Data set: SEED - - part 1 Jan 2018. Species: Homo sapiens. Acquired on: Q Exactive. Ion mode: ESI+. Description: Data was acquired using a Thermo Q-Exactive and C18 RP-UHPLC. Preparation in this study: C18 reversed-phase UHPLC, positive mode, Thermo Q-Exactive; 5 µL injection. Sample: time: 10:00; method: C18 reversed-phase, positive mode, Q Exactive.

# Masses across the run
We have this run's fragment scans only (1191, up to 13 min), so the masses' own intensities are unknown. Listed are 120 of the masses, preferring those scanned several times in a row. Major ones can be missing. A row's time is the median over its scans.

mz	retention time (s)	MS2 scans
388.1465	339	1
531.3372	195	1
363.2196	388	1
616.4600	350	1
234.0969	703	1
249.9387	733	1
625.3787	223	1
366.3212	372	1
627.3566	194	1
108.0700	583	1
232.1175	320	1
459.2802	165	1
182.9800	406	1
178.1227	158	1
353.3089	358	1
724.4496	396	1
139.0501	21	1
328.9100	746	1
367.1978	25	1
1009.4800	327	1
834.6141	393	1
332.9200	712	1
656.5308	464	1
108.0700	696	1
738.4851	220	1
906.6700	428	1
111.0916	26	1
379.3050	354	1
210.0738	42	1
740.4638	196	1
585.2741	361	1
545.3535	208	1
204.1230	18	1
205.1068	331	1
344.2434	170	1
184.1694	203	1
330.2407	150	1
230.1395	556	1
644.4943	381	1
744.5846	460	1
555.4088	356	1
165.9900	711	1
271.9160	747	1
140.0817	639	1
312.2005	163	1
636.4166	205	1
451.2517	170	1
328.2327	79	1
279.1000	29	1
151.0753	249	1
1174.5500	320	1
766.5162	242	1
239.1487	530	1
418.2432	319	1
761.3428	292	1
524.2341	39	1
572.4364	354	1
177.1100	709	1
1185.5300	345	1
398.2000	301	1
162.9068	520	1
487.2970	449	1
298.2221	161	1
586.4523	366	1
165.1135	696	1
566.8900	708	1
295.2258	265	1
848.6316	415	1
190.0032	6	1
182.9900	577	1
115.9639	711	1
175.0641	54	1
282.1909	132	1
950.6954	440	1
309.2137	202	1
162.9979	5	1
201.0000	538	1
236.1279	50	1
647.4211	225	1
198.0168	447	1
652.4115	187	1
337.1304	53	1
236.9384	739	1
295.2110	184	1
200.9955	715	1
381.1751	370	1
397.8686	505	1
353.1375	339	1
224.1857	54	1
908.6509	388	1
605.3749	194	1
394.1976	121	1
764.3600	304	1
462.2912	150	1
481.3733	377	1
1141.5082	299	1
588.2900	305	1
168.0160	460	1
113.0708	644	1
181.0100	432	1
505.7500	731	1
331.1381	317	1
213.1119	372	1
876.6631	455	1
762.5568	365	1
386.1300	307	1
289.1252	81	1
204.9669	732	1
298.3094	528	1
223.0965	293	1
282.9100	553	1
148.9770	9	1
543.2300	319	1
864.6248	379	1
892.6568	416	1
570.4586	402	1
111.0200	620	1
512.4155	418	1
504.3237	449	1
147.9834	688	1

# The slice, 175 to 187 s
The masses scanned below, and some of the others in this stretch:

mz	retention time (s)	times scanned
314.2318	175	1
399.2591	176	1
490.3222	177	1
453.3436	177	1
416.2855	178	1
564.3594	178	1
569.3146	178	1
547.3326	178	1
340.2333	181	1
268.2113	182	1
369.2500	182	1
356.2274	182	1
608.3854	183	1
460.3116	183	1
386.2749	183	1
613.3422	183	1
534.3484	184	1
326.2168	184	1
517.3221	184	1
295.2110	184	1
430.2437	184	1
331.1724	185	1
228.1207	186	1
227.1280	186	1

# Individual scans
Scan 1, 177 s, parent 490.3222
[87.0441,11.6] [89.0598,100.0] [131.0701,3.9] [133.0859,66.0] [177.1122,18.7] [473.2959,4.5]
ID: Likely COCCOCCOCCOCCOCCOCCOCCOCCOCCOCCO (C21H44O11, [M+NH4]+). Estimated probability 0.72. Class: Organooxygen compounds.
Possible structures for C21H44O11 [M+NH4]+ (probability): COCCOCCOCCOCCOCCOCCOCCOCCOCCOCCO: 0.72; not listed: 0.28
Peak formulas, by exact mass: 87.0441 C4H7O2+; 89.0598 C4H9O2+; 133.0859 C6H13O3+; 177.1122 C8H17O4+; 473.2959 C21H45O11+

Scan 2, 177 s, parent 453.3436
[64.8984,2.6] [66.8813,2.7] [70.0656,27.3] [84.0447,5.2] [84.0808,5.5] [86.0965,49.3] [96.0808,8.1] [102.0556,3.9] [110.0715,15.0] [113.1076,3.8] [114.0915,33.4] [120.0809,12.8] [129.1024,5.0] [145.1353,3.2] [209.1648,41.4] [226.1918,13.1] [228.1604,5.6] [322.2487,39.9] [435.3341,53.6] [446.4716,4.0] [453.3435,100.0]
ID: Tentative composition C24H45N4O4+. Estimated probability 0.60.
Peak formulas, by exact mass: 70.0656 C4H8N+; 84.0447 C4H6NO+; 84.0808 C5H10N+; 86.0965 C5H12N+; 96.0808 C6H10N+; 102.0556 C4H8NO2+; 110.0715 C5H8N3+; 113.1076 C6H13N2+; 114.0915 C6H12NO+; 120.0809 C8H10N+; 129.1024 C6H13N2O+; 209.1648 C12H21N2O+; 226.1918 C12H24N3O+; 228.1604 C12H22NO3+; 322.2487 C18H32N3O2+; 435.3341 C24H43N4O3+; 453.3435 precursor

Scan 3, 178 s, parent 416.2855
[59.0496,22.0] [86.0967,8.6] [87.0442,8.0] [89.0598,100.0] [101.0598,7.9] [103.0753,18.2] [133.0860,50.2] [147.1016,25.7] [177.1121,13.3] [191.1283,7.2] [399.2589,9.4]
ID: C18H42NO9+; most likely C18H38O9 as [M+NH4]+. No structure assigned. Estimated probability 0.99. Class: Organooxygen compounds.
Possible structures for C18H38O9 [M+NH4]+ (probability): CC(O)COC(C)COCCOCCOCCOCCOCCOCCO (in silico): 0.13; COCCOCCOCCOCCOCCOCCOCCOCCCO: 0.05; COCCOCCOCCOCCOCCOCCOCCOCCOC: 0.05; CC(CO)OCC(C)OCCOCCOCCOCCOCCOCCO (in silico): 0.03; not listed: 0.74
Peak formulas, by exact mass: 59.0496 C3H7O+; 87.0442 C4H7O2+; 89.0598 C4H9O2+; 101.0598 C5H9O2+; 103.0753 C5H11O2+; 133.0860 C6H13O3+; 147.1016 C7H15O3+; 177.1121 C8H17O4+; 191.1283 C9H19O4+; 399.2589 C18H39O9+

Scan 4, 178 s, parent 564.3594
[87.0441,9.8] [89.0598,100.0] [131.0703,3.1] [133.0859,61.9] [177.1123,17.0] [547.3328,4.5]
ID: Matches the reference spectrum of dodecaethylene glycol. Formula C24H50O13, ion [M+NH4]+, structure OCCOCCOCCOCCOCCOCCOCCOCCOCCOCCOCCOCCO.
Peak formulas, by exact mass: 87.0441 C4H7O2+; 89.0598 C4H9O2+ from *CCOCCO; 131.0703 C6H11O3+; 133.0859 C6H13O3+ from *CCOCCOCCO; 177.1123 C8H17O4+ from *CCOCCOCCOCCO; 547.3328 C24H51O13+

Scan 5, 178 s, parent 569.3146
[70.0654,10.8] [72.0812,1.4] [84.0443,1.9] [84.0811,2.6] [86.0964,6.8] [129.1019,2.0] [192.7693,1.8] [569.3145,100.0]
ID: Elutes with scan 4, and together they fit one molecule, C24H50O13, as [M+NH4]+ there and [M+Na]+ here. Going by this scan only: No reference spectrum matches. Formula: undetermined. Small ions: 86.0964 C5H12N+, 84.0811 C5H10N+, 84.0443 C4H6NO+, 72.0812 C4H10N+, 70.0654 C4H8N+.

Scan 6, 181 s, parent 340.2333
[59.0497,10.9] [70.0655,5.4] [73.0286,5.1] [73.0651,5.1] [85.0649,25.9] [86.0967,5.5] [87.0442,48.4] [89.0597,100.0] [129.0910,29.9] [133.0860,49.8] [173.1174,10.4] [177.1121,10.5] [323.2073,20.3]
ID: Tentatively C=CCOCCOCCOCCOCCOCCOCCO (C15H30O7, [M+NH4]+). Estimated probability 0.55. Class: Organooxygen compounds.
Possible structures for C15H30O7 [M+NH4]+ (probability): C=CCOCCOCCOCCOCCOCCOCCO: 0.55; C=C(C)OCCOCCOCCOCCOCCOCCO: 0.04; not listed: 0.41
Peak formulas, by exact mass: 59.0497 C3H7O+; 73.0286 C3H5O2+; 73.0651 C4H9O+; 85.0649 C5H9O+; 87.0442 C4H7O2+; 89.0597 C4H9O2+; 129.0910 C7H13O2+; 133.0860 C6H13O3+; 173.1174 C9H17O3+; 177.1121 C8H17O4+; 323.2073 C15H31O7+

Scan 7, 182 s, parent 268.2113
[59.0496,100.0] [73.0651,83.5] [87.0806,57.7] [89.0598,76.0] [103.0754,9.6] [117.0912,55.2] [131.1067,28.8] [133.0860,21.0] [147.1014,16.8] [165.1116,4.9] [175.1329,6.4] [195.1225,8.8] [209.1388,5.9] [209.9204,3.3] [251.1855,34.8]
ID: C12H30NO5+; most likely C12H26O5 as [M+NH4]+. No structure assigned. Estimated probability 0.99. Class: Organooxygen compounds.
Peak formulas, by exact mass: 59.0496 C3H7O+; 73.0651 C4H9O+; 87.0806 C5H11O+; 89.0598 C4H9O2+; 103.0754 C5H11O2+; 117.0912 C6H13O2+; 131.1067 C7H15O2+; 133.0860 C6H13O3+; 147.1014 C7H15O3+; 165.1116 C7H17O4+; 175.1329 C9H19O3+; 195.1225 C8H19O5+; 209.1388 C9H21O5+; 251.1855 C12H27O5+

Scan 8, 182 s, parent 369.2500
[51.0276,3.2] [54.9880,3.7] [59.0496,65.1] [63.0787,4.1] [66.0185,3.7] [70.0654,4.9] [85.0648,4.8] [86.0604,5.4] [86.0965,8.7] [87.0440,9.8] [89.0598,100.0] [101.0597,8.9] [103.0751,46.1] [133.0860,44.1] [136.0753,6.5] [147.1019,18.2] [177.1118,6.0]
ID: C17H37O8+; most likely C17H36O8 as [M+H]+. No structure assigned. Estimated probability 0.97. Class: Organooxygen compounds.
Peak formulas, by exact mass: 59.0496 C3H7O+; 85.0648 C5H9O+; 87.0440 C4H7O2+; 89.0598 C4H9O2+; 101.0597 C5H9O2+; 103.0751 C5H11O2+; 133.0860 C6H13O3+; 147.1019 C7H15O3+; 177.1118 C8H17O4+

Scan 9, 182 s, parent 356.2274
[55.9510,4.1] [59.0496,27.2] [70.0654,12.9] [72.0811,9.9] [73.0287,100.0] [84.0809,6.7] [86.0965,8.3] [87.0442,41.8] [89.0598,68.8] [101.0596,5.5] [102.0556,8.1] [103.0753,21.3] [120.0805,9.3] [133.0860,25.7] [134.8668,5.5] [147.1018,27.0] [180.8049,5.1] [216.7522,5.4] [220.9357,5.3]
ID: C15H34NO8+; most likely C15H30O8 as [M+NH4]+. No structure assigned. Estimated probability 0.77.
Possible structures for C15H30O8 [M+NH4]+ (probability): COCCOCCOCCOCCOCCOCCC(=O)OC: 0.08; COCCOCCOCCOCCOCCOCCOCC=O: 0.03; not listed: 0.89
Peak formulas, by exact mass: 59.0496 C3H7O+; 73.0287 C3H5O2+; 87.0442 C4H7O2+; 89.0598 C4H9O2+; 101.0596 C5H9O2+; 103.0753 C5H11O2+; 133.0860 C6H13O3+; 147.1018 C7H15O3+

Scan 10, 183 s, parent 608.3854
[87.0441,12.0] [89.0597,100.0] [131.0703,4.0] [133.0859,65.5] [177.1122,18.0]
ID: Level 3: C26H54O14 | [M+NH4]+ | HO-PEG13-OH or isomer | OCCOCCOCCOCCOCCOCCOCCOCCOCCOCCOCCOCCOCCO.
Peak formulas, by exact mass: 87.0441 C4H7O2+; 89.0597 C4H9O2+; 133.0859 C6H13O3+; 177.1122 C8H17O4+

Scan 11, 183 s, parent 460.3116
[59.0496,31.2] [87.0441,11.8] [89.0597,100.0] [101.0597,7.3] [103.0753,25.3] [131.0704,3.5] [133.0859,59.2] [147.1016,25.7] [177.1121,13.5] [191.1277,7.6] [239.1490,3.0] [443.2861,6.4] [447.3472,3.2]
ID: C20H46NO10+; most likely C20H42O10 as [M+NH4]+. No structure assigned. Estimated probability 0.99. Class: Organooxygen compounds.
Possible structures for C20H42O10 [M+NH4]+ (probability): CC(O)COC(C)COCCOCCOCCOCCOCCOCCOCCO (in silico): 0.09; CC(CO)OCC(C)OCCOCCOCCOCCOCCOCCOCCO (in silico): 0.06; not listed: 0.85
Peak formulas, by exact mass: 59.0496 C3H7O+; 87.0441 C4H7O2+; 89.0597 C4H9O2+; 101.0597 C5H9O2+; 103.0753 C5H11O2+; 133.0859 C6H13O3+; 147.1016 C7H15O3+; 177.1121 C8H17O4+; 191.1277 C9H19O4+; 443.2861 C20H43O10+

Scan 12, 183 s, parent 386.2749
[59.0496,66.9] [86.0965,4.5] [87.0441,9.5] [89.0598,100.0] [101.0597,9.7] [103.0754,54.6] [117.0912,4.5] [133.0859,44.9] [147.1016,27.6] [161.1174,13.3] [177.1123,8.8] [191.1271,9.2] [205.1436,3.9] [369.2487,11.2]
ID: C17H40NO8+; most likely C17H36O8 as [M+NH4]+. No structure assigned. Estimated probability 0.99. Class: Organooxygen compounds.
Peak formulas, by exact mass: 59.0496 C3H7O+; 87.0441 C4H7O2+; 89.0598 C4H9O2+; 101.0597 C5H9O2+; 103.0754 C5H11O2+; 117.0912 C6H13O2+; 133.0859 C6H13O3+; 147.1016 C7H15O3+; 161.1174 C8H17O3+; 177.1123 C8H17O4+; 191.1271 C9H19O4+; 369.2487 C17H37O8+

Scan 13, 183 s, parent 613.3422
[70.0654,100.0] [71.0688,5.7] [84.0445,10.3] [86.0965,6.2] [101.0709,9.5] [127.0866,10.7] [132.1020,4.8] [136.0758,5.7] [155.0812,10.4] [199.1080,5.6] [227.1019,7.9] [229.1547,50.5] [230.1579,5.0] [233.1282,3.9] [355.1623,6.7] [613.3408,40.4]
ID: Appears at about the same time as scan 10, and together they fit one molecule, C26H54O14, as [M+NH4]+ there and [M+Na]+ here. From this scan alone: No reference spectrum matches. Formula: undetermined. Small ions: 136.0758 C8H10NO+, 127.0866 C6H11N2O+, 101.0709 C4H9N2O+, 86.0965 C5H12N+, 84.0445 C4H6NO+, 70.0654 C4H8N+.

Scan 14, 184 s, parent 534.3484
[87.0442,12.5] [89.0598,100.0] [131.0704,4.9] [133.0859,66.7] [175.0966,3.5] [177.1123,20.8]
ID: C23H52NO12+; most likely C23H48O12 as [M+NH4]+. No structure assigned. Estimated probability 0.99.
Peak formulas, by exact mass: 87.0442 C4H7O2+; 89.0598 C4H9O2+; 131.0704 C6H11O3+; 133.0859 C6H13O3+; 177.1123 C8H17O4+

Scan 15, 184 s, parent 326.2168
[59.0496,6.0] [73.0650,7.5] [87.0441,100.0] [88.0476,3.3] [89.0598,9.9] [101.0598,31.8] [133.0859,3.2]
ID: C14H32NO7+; most likely C14H28O7 as [M+NH4]+. No structure assigned. Estimated probability 0.94.
Possible structures for C14H28O7 [M+NH4]+ (probability): CCOCCOCCOCCOCCOCCOC(C)=O: 0.10; not listed: 0.90
Peak formulas, by exact mass: 59.0496 C3H7O+; 73.0650 C4H9O+; 87.0441 C4H7O2+; 89.0598 C4H9O2+; 101.0598 C5H9O2+

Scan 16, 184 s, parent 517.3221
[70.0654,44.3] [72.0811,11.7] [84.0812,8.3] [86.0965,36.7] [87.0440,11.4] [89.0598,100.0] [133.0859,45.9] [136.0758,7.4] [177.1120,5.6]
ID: Elutes with scan 14, and the two masses fit one molecule, C23H48O12, as [M+NH4]+ there and [M+H]+ here. From this scan alone: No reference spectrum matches. Candidate ion formulas, none certain: C24H45N4O8+ 0.26. Small ions: 136.0758 C8H10NO+, 133.0859 C6H13O3+, 89.0598 C4H9O2+, 87.0440 C4H7O2+, 86.0965 C5H12N+, 84.0812 C5H10N+, 72.0811 C4H10N+, 70.0654 C4H8N+.

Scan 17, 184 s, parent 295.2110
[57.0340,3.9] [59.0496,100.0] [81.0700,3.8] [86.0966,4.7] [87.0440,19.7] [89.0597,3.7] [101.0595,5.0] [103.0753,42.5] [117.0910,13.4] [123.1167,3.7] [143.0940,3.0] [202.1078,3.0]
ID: C14H31O6+; most likely C14H30O6 as [M+H]+. No structure assigned. Estimated probability 0.96. Class: Organooxygen compounds.
Possible structures for C14H30O6 [M+H]+ (probability): COCCOCCCOCCCOCCOCCOC (in silico): 0.08; CC(O)COCC(C)OCCOC(C)COCC(C)O: 0.06; CC(O)COC(C)COCCOCC(C)OCC(C)O: 0.05; OCCCOCCCOCCCOCCOCCCO (in silico): 0.03; not listed: 0.78
Peak formulas, by exact mass: 59.0496 C3H7O+; 87.0440 C4H7O2+; 101.0595 C5H9O2+; 103.0753 C5H11O2+; 117.0910 C6H13O2+

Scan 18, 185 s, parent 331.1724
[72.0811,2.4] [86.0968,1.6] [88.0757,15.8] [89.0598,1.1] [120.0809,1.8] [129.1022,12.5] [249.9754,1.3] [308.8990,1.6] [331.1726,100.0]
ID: Elutes with scan 15, and the two masses fit one molecule, C14H28O7, as [M+NH4]+ there and [M+Na]+ here. Without that clue: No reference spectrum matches. Formula: undetermined. Small ions: 120.0809 C8H10N+, 89.0598 C4H9O2+, 88.0757 C4H10NO+, 86.0968 C5H12N+, 72.0811 C4H10N+.

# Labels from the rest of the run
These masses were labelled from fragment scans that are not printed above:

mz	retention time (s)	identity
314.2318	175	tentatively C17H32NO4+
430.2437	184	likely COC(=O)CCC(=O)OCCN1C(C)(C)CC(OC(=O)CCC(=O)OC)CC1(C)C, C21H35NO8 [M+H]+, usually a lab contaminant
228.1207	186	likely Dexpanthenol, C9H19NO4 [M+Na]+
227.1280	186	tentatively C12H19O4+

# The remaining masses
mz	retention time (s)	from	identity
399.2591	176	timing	probably [M+H]+ of the molecule that gives 416.2855 (C18H38O9), in a PEG-type series, so probably a contaminant
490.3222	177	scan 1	likely COCCOCCOCCOCCOCCOCCOCCOCCOCCOCCO, C21H44O11 [M+NH4]+, usually a lab contaminant
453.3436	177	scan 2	tentatively C24H45N4O4+
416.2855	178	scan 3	probably C18H38O9 [M+NH4]+, in a PEG-type series, so probably a contaminant
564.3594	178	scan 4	putatively dodecaethylene glycol, C24H50O13 [M+NH4]+, usually a lab contaminant
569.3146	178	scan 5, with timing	probably [M+Na]+ of the molecule that gives 564.3594 (putatively dodecaethylene glycol), usually a lab contaminant
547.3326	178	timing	probably [M+H]+ of the molecule that gives 564.3594 (putatively dodecaethylene glycol), usually a lab contaminant
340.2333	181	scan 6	tentatively C=CCOCCOCCOCCOCCOCCOCCO, C15H30O7 [M+NH4]+, usually a lab contaminant
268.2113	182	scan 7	probably C12H26O5 [M+NH4]+
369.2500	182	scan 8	probably C17H36O8 [M+H]+
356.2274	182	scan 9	probably C15H30O8 [M+NH4]+
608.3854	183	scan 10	tentatively HO-PEG13-OH or an isomer, C26H54O14 [M+NH4]+, usually a lab contaminant
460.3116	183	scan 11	probably C20H42O10 [M+NH4]+, in a PEG-type series, so probably a contaminant
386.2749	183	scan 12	probably C17H36O8 [M+NH4]+, in a PEG-type series, so probably a contaminant
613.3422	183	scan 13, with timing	probably [M+Na]+ of the molecule that gives 608.3854 (tentatively HO-PEG13-OH or an isomer), usually a lab contaminant
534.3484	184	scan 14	probably C23H48O12 [M+NH4]+, in a PEG-type series, so probably a contaminant
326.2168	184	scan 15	probably C14H28O7 [M+NH4]+
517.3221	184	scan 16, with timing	probably [M+H]+ of the molecule that gives 534.3484 (C23H48O12), in a PEG-type series, so probably a contaminant
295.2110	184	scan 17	probably C14H30O6 [M+H]+
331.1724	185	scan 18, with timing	probably [M+Na]+ of the molecule that gives 326.2168 (C14H28O7)

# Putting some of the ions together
- At 178 s, 2 masses probably come from one molecule, C18H38O9, in a PEG-type series, so probably a contaminant: 416.2855 [M+NH4]+ and 399.2591 [M+H]+.
- At 178 s, 3 masses probably come from one molecule, putatively dodecaethylene glycol (C24H50O13), usually a lab contaminant: 564.3594 [M+NH4]+, 547.3326 [M+H]+ and 569.3146 [M+Na]+.
- At 183 s, 2 masses probably come from one molecule, tentatively HO-PEG13-OH or an isomer (C26H54O14), usually a lab contaminant: 608.3854 [M+NH4]+ and 613.3422 [M+Na]+.
- At 184 s, 2 masses probably come from one molecule, C23H48O12, in a PEG-type series, so probably a contaminant: 534.3484 [M+NH4]+ and 517.3221 [M+H]+.
- At 184 s, 2 masses probably come from one molecule, C14H28O7: 326.2168 [M+NH4]+ and 331.1724 [M+Na]+.